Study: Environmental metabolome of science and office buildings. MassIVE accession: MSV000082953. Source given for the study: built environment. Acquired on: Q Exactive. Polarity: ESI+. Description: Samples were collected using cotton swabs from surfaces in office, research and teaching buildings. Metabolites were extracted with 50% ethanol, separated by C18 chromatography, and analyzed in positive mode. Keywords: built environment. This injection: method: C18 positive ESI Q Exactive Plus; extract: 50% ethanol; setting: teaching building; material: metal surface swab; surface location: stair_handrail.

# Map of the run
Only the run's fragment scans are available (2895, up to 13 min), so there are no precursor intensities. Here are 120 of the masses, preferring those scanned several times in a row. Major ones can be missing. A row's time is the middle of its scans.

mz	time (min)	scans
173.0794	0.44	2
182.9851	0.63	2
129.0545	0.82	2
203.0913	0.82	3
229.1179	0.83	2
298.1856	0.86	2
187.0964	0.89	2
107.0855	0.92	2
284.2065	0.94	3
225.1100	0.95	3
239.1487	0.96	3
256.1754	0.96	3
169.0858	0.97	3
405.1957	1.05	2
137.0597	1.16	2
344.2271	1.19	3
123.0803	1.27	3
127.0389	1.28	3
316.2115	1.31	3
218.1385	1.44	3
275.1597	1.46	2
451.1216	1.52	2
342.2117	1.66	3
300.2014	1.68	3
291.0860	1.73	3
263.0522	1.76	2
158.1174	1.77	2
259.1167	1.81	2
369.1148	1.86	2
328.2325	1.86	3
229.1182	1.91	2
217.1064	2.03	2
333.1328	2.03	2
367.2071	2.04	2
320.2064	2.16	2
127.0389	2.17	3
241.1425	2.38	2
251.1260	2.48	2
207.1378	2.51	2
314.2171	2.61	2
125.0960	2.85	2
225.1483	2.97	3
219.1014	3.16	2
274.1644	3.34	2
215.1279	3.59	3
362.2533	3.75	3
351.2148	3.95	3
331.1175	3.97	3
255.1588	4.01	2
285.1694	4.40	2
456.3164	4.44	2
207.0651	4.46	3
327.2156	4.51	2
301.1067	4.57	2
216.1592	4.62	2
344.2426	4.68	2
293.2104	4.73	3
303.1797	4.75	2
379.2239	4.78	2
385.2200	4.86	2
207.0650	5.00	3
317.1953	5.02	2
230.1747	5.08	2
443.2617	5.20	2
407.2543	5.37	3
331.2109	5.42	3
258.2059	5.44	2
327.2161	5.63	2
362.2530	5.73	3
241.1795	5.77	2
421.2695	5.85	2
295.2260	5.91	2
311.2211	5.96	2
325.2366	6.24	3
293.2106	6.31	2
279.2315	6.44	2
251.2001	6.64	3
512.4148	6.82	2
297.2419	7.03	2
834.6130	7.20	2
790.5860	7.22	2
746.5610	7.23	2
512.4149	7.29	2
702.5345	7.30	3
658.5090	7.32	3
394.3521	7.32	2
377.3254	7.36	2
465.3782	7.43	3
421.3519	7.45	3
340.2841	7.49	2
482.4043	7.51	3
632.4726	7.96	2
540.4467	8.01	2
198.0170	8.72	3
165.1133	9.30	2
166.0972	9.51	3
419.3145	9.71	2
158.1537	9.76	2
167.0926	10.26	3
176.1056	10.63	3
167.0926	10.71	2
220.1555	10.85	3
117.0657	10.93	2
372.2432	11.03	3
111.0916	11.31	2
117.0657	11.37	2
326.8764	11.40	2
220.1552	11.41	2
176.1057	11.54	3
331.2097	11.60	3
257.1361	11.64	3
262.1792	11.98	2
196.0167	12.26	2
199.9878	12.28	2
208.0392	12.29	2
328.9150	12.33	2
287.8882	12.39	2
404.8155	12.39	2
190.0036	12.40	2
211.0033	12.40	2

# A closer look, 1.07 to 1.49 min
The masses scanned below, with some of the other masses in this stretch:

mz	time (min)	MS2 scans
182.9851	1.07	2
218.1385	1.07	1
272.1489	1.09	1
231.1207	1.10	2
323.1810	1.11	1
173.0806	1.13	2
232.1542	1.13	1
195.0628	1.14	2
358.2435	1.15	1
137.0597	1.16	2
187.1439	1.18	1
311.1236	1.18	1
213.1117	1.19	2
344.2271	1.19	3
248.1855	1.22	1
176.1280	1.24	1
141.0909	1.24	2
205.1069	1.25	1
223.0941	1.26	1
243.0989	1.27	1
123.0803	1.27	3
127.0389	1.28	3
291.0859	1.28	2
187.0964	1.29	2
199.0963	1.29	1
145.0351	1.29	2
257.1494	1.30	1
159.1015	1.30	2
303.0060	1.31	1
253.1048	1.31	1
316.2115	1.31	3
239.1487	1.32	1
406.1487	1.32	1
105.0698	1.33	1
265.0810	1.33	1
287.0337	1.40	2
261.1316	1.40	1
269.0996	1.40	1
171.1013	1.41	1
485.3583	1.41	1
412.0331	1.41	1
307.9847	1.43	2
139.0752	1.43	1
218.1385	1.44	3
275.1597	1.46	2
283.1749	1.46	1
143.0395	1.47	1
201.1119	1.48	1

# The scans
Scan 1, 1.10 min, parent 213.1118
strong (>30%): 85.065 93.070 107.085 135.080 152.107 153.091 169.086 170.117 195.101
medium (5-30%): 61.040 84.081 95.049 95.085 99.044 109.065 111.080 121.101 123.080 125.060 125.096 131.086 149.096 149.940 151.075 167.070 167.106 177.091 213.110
Mass differences fit H2O to 195.101, 2 H2O to 177.091, C2H4O2 to 153.091, CH2O2 + H2O to 149.096. Small ions: 152.107 C9H14NO+, 151.075 C9H11O2+, 149.096 C10H13O+, 135.080 C9H11O+, 125.096 C8H13O+, 125.060 C7H9O2+, 123.080 C8H11O+, 121.101 C9H13+, 111.080 C7H11O+, 109.065 C7H9O+, 107.085 C8H11+, 99.044 C5H7O2+, 95.085 C7H11+, 95.049 C6H7O+, 93.070 C7H9+, 85.065 C5H9O+, 84.081 C5H10N+.

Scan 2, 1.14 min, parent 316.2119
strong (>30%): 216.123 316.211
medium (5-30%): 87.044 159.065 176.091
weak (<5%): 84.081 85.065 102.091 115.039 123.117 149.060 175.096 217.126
[M+H]+ of C16H29NO5; best candidate, uncertain: COC(=O)CCC(=O)OCCN1C(C)(C)CC(O)CC1(C)C.
Ranked candidates for C16H29NO5 [M+H]+: COC(=O)CCC(=O)OCCN1C(C)(C)CC(O)CC1(C)C: 0.64; C=C(CC(=O)OC)OOCCN1C(C)(C)CC(O)CC1(C)C: 0.06; COC(=O)CCC(=O)OCCN1C(C)(C)CCC(O)C1(C)C: 0.03; something else: 0.27
Fragment ions: m/z 84.081 C5H10N+; m/z 85.065 C5H9O+; m/z 87.044 C4H7O2+; m/z 115.039 C5H7O3+; m/z 123.117 C9H15+ (C7H15NO5 lost); m/z 159.065 C7H11O4+ (C9H19NO lost); m/z 175.096 C8H15O4+ (C8H15NO lost); m/z 176.091 C7H14NO4+ (C9H16O lost); m/z 216.123 C10H18NO4+ (C6H12O lost); m/z 316.211 C16H30NO5+ (precursor)

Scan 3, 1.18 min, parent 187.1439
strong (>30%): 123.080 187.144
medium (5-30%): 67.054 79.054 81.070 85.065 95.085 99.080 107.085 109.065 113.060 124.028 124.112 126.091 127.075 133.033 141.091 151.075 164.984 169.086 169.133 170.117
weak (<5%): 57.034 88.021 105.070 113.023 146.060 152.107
The ion is C9H19N2O2+.
Fragment ions: m/z 57.034 C3H5O+ (C6H14N2O lost); m/z 67.054 C5H7+ (C4H12N2O2 lost); m/z 79.054 C6H7+; m/z 81.070 C6H9+ (C3H10N2O2 lost); m/z 85.065 C5H9O+ (C4H10N2O lost); m/z 95.085 C7H11+ (C2H8N2O2 lost); m/z 99.080 C6H11O+ (C3H8N2O lost); m/z 105.070 C8H9+; m/z 107.085 C8H11+; m/z 109.065 C7H9O+; m/z 113.060 C6H9O2+ (C3H10N2 lost); m/z 123.080 C8H11O+; m/z 124.112 C8H14N+ (CH5NO2 lost); m/z 126.091 C7H12NO+ (C2H7NO lost); m/z 127.075 C7H11O2+ (C2H8N2 lost); m/z 141.091 C8H13O2+ (CH6N2 lost); m/z 152.107 C9H14NO+ (H2O + NH3 lost); m/z 169.133 C9H17N2O+ (H2O lost); m/z 170.117 C9H16NO2+ (NH3 lost); m/z 187.144 C9H19N2O2+ (precursor)

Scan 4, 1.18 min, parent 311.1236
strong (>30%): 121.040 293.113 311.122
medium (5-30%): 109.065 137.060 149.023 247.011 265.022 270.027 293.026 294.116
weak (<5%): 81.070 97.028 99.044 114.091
Best formula C14H18N2O6 as [M+H]+; not identified further.
Fragment ions: m/z 81.070 C6H9+; m/z 109.065 C7H9O+; m/z 121.040 C6H5N2O+ (C8H14O5 lost); m/z 137.060 C8H9O2+ (C6H10N2O4 lost); m/z 149.023 C8H5O3+ (C6H14N2O3 lost); m/z 293.113 C14H17N2O5+ (H2O lost); m/z 311.122 C14H19N2O6+ (precursor)

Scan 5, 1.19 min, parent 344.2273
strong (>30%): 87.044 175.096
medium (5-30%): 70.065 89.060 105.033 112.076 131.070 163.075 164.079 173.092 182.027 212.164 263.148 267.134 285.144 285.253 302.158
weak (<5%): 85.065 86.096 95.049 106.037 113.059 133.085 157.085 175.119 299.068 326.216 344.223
Tentative composition C14H34NO8+.
Fragment ions: m/z 87.044 C4H7O2+; m/z 89.060 C4H9O2+; m/z 105.033 C7H5O+; m/z 131.070 C6H11O3+; m/z 157.085 C8H13O3+; m/z 163.075 C10H11O2+; m/z 175.096 C8H15O4+; m/z 212.164 C12H22NO2+; m/z 263.148 C12H23O6+

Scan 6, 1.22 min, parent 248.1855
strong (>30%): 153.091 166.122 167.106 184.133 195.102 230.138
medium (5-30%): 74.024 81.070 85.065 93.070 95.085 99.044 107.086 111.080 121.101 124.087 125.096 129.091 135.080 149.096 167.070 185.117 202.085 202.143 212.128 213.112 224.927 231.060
The ion is C12H26NO4+.
Fragment ions: m/z 74.024 C2H4NO2+ (C10H22O2 lost); m/z 81.070 C6H9+; m/z 85.065 C5H9O+ (C7H17NO3 lost); m/z 93.070 C7H9+; m/z 95.085 C7H11+; m/z 99.044 C5H7O2+; m/z 107.086 C8H11+; m/z 111.080 C7H11O+; m/z 121.101 C9H13+; m/z 125.096 C8H13O+; m/z 129.091 C7H13O2+ (C5H13NO2 lost); m/z 135.080 C9H11O+; m/z 149.096 C10H13O+; m/z 153.091 C9H13O2+; m/z 166.122 C10H16NO+; m/z 167.106 C10H15O2+; m/z 184.133 C10H18NO2+; m/z 185.117 C10H17O3+; m/z 202.143 C10H20NO3+ (C2H6O lost)

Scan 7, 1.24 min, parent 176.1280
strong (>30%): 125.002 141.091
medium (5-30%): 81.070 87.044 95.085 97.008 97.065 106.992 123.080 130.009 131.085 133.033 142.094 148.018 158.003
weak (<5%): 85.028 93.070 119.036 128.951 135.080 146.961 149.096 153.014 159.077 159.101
Ion C8H18NO3+, likely [M+NH4]+ of C8H14O3; structure open.
Fragment ions: m/z 81.070 C6H9+; m/z 87.044 C4H7O2+ (C4H11NO lost); m/z 95.085 C7H11+; m/z 97.065 C6H9O+; m/z 123.080 C8H11O+ (2 H2O + NH3 lost); m/z 141.091 C8H13O2+ (H2O + NH3 lost)

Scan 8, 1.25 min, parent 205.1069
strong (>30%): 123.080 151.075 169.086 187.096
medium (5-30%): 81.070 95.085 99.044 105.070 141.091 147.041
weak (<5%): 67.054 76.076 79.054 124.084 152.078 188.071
Level 3: related to the [M+H]+ ion of Hydroxysebacic acid, O=C(O)CCCCCCC(O)CC(=O)O, with -CH2 (-14.0157 Da). So [M+H]+ of C9H16O5. The formula is firmer than the structure.
Fragment ions: m/z 67.054 C5H7+ (C4H10O5 lost); m/z 79.054 C6H7+; m/z 81.070 C6H9+ (C3H8O5 lost); m/z 95.085 C7H11+ (C2H6O5 lost); m/z 99.044 C5H7O2+ (C4H10O3 lost); m/z 105.070 C8H9+; m/z 123.080 C8H11O+; m/z 141.091 C8H13O2+ (CH2O2 + H2O lost); m/z 151.075 C9H11O2+ (3 H2O lost); m/z 169.086 C9H13O3+ (2 H2O lost); m/z 187.096 C9H15O4+ (H2O lost)

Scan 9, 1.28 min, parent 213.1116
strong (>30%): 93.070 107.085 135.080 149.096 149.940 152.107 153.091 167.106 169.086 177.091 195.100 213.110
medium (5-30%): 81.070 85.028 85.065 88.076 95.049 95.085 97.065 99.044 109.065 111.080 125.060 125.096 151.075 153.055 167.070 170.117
Mass differences fit 2 H2O to 177.091, CH2O2 to 167.106, C2H4O2 to 153.091, CH2O2 + H2O to 149.096. Small ions: 153.055 C8H9O3+, 152.107 C9H14NO+, 149.096 C10H13O+, 135.080 C9H11O+, 125.096 C8H13O+, 125.060 C7H9O2+, 111.080 C7H11O+, 109.065 C7H9O+, 107.085 C8H11+, 99.044 C5H7O2+, 97.065 C6H9O+, 95.085 C7H11+, 95.049 C6H7O+, 93.070 C7H9+, 88.076 C4H10NO+, 85.065 C5H9O+, 85.028 C4H5O2+, 81.070 C6H9+.

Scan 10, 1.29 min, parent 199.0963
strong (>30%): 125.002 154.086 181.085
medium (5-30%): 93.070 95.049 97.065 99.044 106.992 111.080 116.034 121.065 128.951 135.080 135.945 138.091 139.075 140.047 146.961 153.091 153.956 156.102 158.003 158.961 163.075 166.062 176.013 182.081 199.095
Ion C10H15O4+, likely [M+H]+ of C10H14O4; structure open. Some main peaks are unassigned, so the spectrum may be mixed.

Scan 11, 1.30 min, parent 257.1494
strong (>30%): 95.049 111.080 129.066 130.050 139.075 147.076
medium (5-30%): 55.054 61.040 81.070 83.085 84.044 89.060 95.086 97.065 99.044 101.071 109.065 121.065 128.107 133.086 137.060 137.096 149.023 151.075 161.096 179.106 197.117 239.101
Ion C12H21N2O4+, likely [M+H]+ of C12H20N2O4; structure open. Class: Carboxylic acids and derivatives.
Fragment ions: m/z 55.054 C4H7+; m/z 81.070 C6H9+ (C6H12N2O4 lost); m/z 83.085 C6H11+ (C6H10N2O4 lost); m/z 84.044 C4H6NO+ (C8H15NO3 lost); m/z 89.060 C4H9O2+ (C8H12N2O2 lost); m/z 95.049 C6H7O+ (C6H14N2O3 lost); m/z 95.086 C7H11+ (C5H10N2O4 lost); m/z 97.065 C6H9O+ (C6H12N2O3 lost); m/z 99.044 C5H7O2+ (C7H14N2O2 lost); m/z 101.071 C4H9N2O+ (C8H12O3 lost); m/z 109.065 C7H9O+ (C5H12N2O3 lost); m/z 111.080 C7H11O+ (C5H10N2O3 lost); m/z 121.065 C8H9O+ (C4H12N2O3 lost); m/z 128.107 C7H14NO+ (C5H7NO3 lost); m/z 129.066 C5H9N2O2+ (C7H12O2 lost); m/z 130.050 C5H8NO3+ (C7H13NO lost); m/z 133.086 C6H13O3+ (C6H8N2O lost); m/z 137.060 C8H9O2+ (C4H12N2O2 lost); m/z 137.096 C9H13O+ (C3H8N2O3 lost); m/z 139.075 C8H11O2+ (C4H10N2O2 lost); m/z 147.076 C5H11N2O3+ (C7H10O lost); m/z 151.075 C9H11O2+ (C3H10N2O2 lost); m/z 161.096 C11H13O+; m/z 179.106 C11H15O2+ (CH6N2O2 lost); m/z 197.117 C11H17O3+ (CH4N2O lost)

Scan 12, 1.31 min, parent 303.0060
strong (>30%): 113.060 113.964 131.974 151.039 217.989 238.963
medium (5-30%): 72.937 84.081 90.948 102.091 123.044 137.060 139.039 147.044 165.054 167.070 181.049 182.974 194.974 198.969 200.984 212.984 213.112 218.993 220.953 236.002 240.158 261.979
Probably not a sample metabolite as such: iron adduct ion, FeC12H11N2O4+.

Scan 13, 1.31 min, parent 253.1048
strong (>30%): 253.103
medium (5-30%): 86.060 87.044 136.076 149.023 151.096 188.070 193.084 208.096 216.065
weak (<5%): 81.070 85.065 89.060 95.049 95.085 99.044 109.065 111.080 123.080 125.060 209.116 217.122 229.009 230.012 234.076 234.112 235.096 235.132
Tentative composition C11H18NaO5+. This scan alone may not settle the call.

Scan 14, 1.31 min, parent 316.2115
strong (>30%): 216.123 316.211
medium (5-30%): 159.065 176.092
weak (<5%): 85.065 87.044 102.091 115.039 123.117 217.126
[M+H]+ of C16H29NO5; best candidate, uncertain: COC(=O)CCC(=O)OCCN1C(C)(C)CC(O)CC1(C)C.
Ranked candidates for C16H29NO5 [M+H]+: COC(=O)CCC(=O)OCCN1C(C)(C)CC(O)CC1(C)C: 0.66; C=C(CC(=O)OC)OOCCN1C(C)(C)CC(O)CC1(C)C: 0.06; COC(=O)CCC(=O)OCCN1C(C)(C)CCC(O)C1(C)C: 0.03; something else: 0.25
Fragment ions: m/z 85.065 C5H9O+; m/z 123.117 C9H15+ (C7H15NO5 lost); m/z 159.065 C7H11O4+ (C9H19NO lost); m/z 176.092 C7H14NO4+ (C9H16O lost); m/z 216.123 C10H18NO4+ (C6H12O lost); m/z 316.211 C16H30NO5+ (precursor)

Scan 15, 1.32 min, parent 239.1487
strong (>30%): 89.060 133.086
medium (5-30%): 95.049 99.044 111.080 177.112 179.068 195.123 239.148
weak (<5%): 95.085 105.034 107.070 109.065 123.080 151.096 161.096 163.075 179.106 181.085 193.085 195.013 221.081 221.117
Likely pentaethylene glycol, OCCOCCOCCOCCOCCO (C10H22O6, [M+H]+). Class: Organooxygen compounds.
Ranked candidates for C10H22O6 [M+H]+: pentaethylene glycol, OCCOCCOCCOCCOCCO: 0.84; something else: 0.16
Fragment ions: m/z 89.060 C4H9O2+ (*CCOCCO); m/z 95.049 C6H7O+; m/z 99.044 C5H7O2+; m/z 107.070 C4H11O3+ (*OCCOCCO); m/z 109.065 C7H9O+; m/z 111.080 C7H11O+; m/z 133.086 C6H13O3+ (*CCOCCOCCO); m/z 177.112 C8H17O4+ (*CCOCCOCCOCCO); m/z 195.123 C8H19O5+ (C2H4O lost); m/z 239.148 C10H23O6+ (precursor)

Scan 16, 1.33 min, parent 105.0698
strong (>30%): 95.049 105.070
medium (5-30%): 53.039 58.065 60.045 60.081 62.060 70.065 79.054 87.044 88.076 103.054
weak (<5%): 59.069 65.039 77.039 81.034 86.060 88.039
Small ions: 103.054 C8H7+, 79.054 C6H7+, 77.039 C6H5+, 65.039 C5H5+, 53.039 C4H5+.

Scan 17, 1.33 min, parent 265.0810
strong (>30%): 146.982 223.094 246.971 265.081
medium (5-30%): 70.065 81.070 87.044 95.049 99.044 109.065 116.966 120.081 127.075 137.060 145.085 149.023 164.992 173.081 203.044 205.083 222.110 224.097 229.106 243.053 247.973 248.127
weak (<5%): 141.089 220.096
Small ions: 173.081 C8H13O4+, 137.060 C8H9O2+, 127.075 C7H11O2+, 120.081 C8H10N+, 109.065 C7H9O+, 99.044 C5H7O2+, 95.049 C6H7O+, 87.044 C4H7O2+, 81.070 C6H9+, 70.065 C4H8N+.

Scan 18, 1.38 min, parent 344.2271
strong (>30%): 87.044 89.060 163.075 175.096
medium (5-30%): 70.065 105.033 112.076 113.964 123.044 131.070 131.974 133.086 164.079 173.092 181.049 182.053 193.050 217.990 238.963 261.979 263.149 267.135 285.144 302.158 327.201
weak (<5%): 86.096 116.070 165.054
Likely heptaethylene glycol, OCCOCCOCCOCCOCCOCCOCCO (C14H30O8, [M+NH4]+).
Ranked candidates for C14H30O8 [M+NH4]+: heptaethylene glycol, OCCOCCOCCOCCOCCOCCOCCO: 0.74; something else: 0.26
Fragment ions: m/z 87.044 C4H7O2+; m/z 89.060 C4H9O2+ (*CCOCCO); m/z 105.033 C7H5O+; m/z 123.044 C7H7O2+; m/z 131.070 C6H11O3+; m/z 133.086 C6H13O3+ (*CCOCCOCCO); m/z 163.075 C10H11O2+; m/z 165.054 C9H9O3+; m/z 175.096 C8H15O4+; m/z 263.149 C12H23O6+; m/z 327.201 C14H31O8+ (NH3 lost)

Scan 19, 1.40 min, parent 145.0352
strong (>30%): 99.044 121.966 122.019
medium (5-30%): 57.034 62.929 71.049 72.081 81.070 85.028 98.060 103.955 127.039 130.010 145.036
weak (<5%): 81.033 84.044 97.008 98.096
Small ions: 99.044 C5H7O2+, 85.028 C4H5O2+, 71.049 C4H7O+.

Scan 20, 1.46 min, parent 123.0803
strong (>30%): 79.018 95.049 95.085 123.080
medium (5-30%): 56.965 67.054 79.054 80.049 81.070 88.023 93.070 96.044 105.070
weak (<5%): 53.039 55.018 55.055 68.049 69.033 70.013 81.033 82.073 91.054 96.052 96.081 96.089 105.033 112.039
This mass peaks at the same time as that of scan 7, and the two masses fit one molecule, C8H14O3, as [M+NH4]+ there and [M+H-2H2O]+ here. The ion is then C8H11O+.
Fragment ions: m/z 53.039 C4H5+ (C4H6O lost); m/z 55.018 C3H3O+ (C5H8 lost); m/z 55.055 C4H7+ (C4H4O lost); m/z 67.054 C5H7+ (C3H4O lost); m/z 69.033 C4H5O+ (C4H6 lost); m/z 79.018 C5H3O+ (C3H8 lost); m/z 79.054 C6H7+ (C2H4O lost); m/z 81.033 C5H5O+ (C3H6 lost); m/z 81.070 C6H9+ (C2H2O lost); m/z 93.070 C7H9+ (CH2O lost); m/z 95.049 C6H7O+ (C2H4 lost); m/z 95.085 C7H11+ (CO lost); m/z 105.070 C8H9+ (H2O lost); m/z 123.080 C8H11O+ (precursor)

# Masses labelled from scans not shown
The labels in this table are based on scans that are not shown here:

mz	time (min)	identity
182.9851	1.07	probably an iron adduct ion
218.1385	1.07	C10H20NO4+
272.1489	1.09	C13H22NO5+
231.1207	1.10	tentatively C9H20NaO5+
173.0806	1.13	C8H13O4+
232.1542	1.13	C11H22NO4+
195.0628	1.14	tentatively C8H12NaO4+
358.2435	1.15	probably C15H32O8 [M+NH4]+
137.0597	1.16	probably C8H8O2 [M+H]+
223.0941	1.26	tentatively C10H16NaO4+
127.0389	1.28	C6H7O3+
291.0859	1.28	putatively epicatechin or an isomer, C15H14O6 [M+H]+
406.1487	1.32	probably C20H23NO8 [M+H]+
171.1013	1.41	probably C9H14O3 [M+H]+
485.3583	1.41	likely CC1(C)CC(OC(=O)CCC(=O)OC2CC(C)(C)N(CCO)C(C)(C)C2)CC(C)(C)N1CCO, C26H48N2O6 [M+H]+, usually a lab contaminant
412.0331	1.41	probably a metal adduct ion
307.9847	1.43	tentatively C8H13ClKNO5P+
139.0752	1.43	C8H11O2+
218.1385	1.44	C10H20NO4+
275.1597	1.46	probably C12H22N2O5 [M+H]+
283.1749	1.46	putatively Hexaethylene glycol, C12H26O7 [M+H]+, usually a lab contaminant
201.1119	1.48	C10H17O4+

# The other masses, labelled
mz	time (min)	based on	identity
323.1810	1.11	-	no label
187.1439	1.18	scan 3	C9H19N2O2+
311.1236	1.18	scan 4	probably C14H18N2O6 [M+H]+
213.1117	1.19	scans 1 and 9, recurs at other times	no label (perhaps background, or a peak's tail)
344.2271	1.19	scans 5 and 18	likely heptaethylene glycol, C14H30O8 [M+NH4]+, usually a lab contaminant
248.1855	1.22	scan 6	C12H26NO4+
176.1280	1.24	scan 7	probably C8H14O3 [M+NH4]+
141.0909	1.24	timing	probably [M+H-H2O]+ of the molecule that gives 176.1280 (C8H14O3)
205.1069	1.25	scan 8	probably C9H16O5 [M+H]+
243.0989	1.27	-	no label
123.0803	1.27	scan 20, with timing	probably [M+H-2H2O]+ of the molecule that gives 176.1280 (C8H14O3)
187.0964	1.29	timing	probably [M+H-H2O]+ of the molecule that gives 205.1069 (C9H16O5)
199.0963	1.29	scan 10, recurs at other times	probably C10H14O4 [M+H]+ (the spectrum may be mixed) (perhaps background, or a peak's tail)
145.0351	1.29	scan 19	no label
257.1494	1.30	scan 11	probably C12H20N2O4 [M+H]+
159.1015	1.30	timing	probably [M+H]+ of the molecule that gives 176.1280 (C8H14O3)
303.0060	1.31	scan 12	probably an iron adduct ion
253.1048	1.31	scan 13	tentatively C11H18NaO5+
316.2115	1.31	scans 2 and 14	tentatively COC(=O)CCC(=O)OCCN1C(C)(C)CC(O)CC1(C)C, C16H29NO5 [M+H]+, usually a lab contaminant
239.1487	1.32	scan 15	likely pentaethylene glycol, C10H22O6 [M+H]+, usually a lab contaminant
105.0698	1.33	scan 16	no label
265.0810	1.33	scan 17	no label
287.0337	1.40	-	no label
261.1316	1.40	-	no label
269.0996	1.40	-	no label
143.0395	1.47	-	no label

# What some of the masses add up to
- At 1.24 min, 4 masses probably come from one molecule, C8H14O3: 176.1280 [M+NH4]+, 159.1015 [M+H]+, 141.0909 [M+H-H2O]+ and 123.0803 [M+H-2H2O]+.
- At 1.25 min, 2 masses probably come from one molecule, C9H16O5: 205.1069 [M+H]+ and 187.0964 [M+H-H2O]+.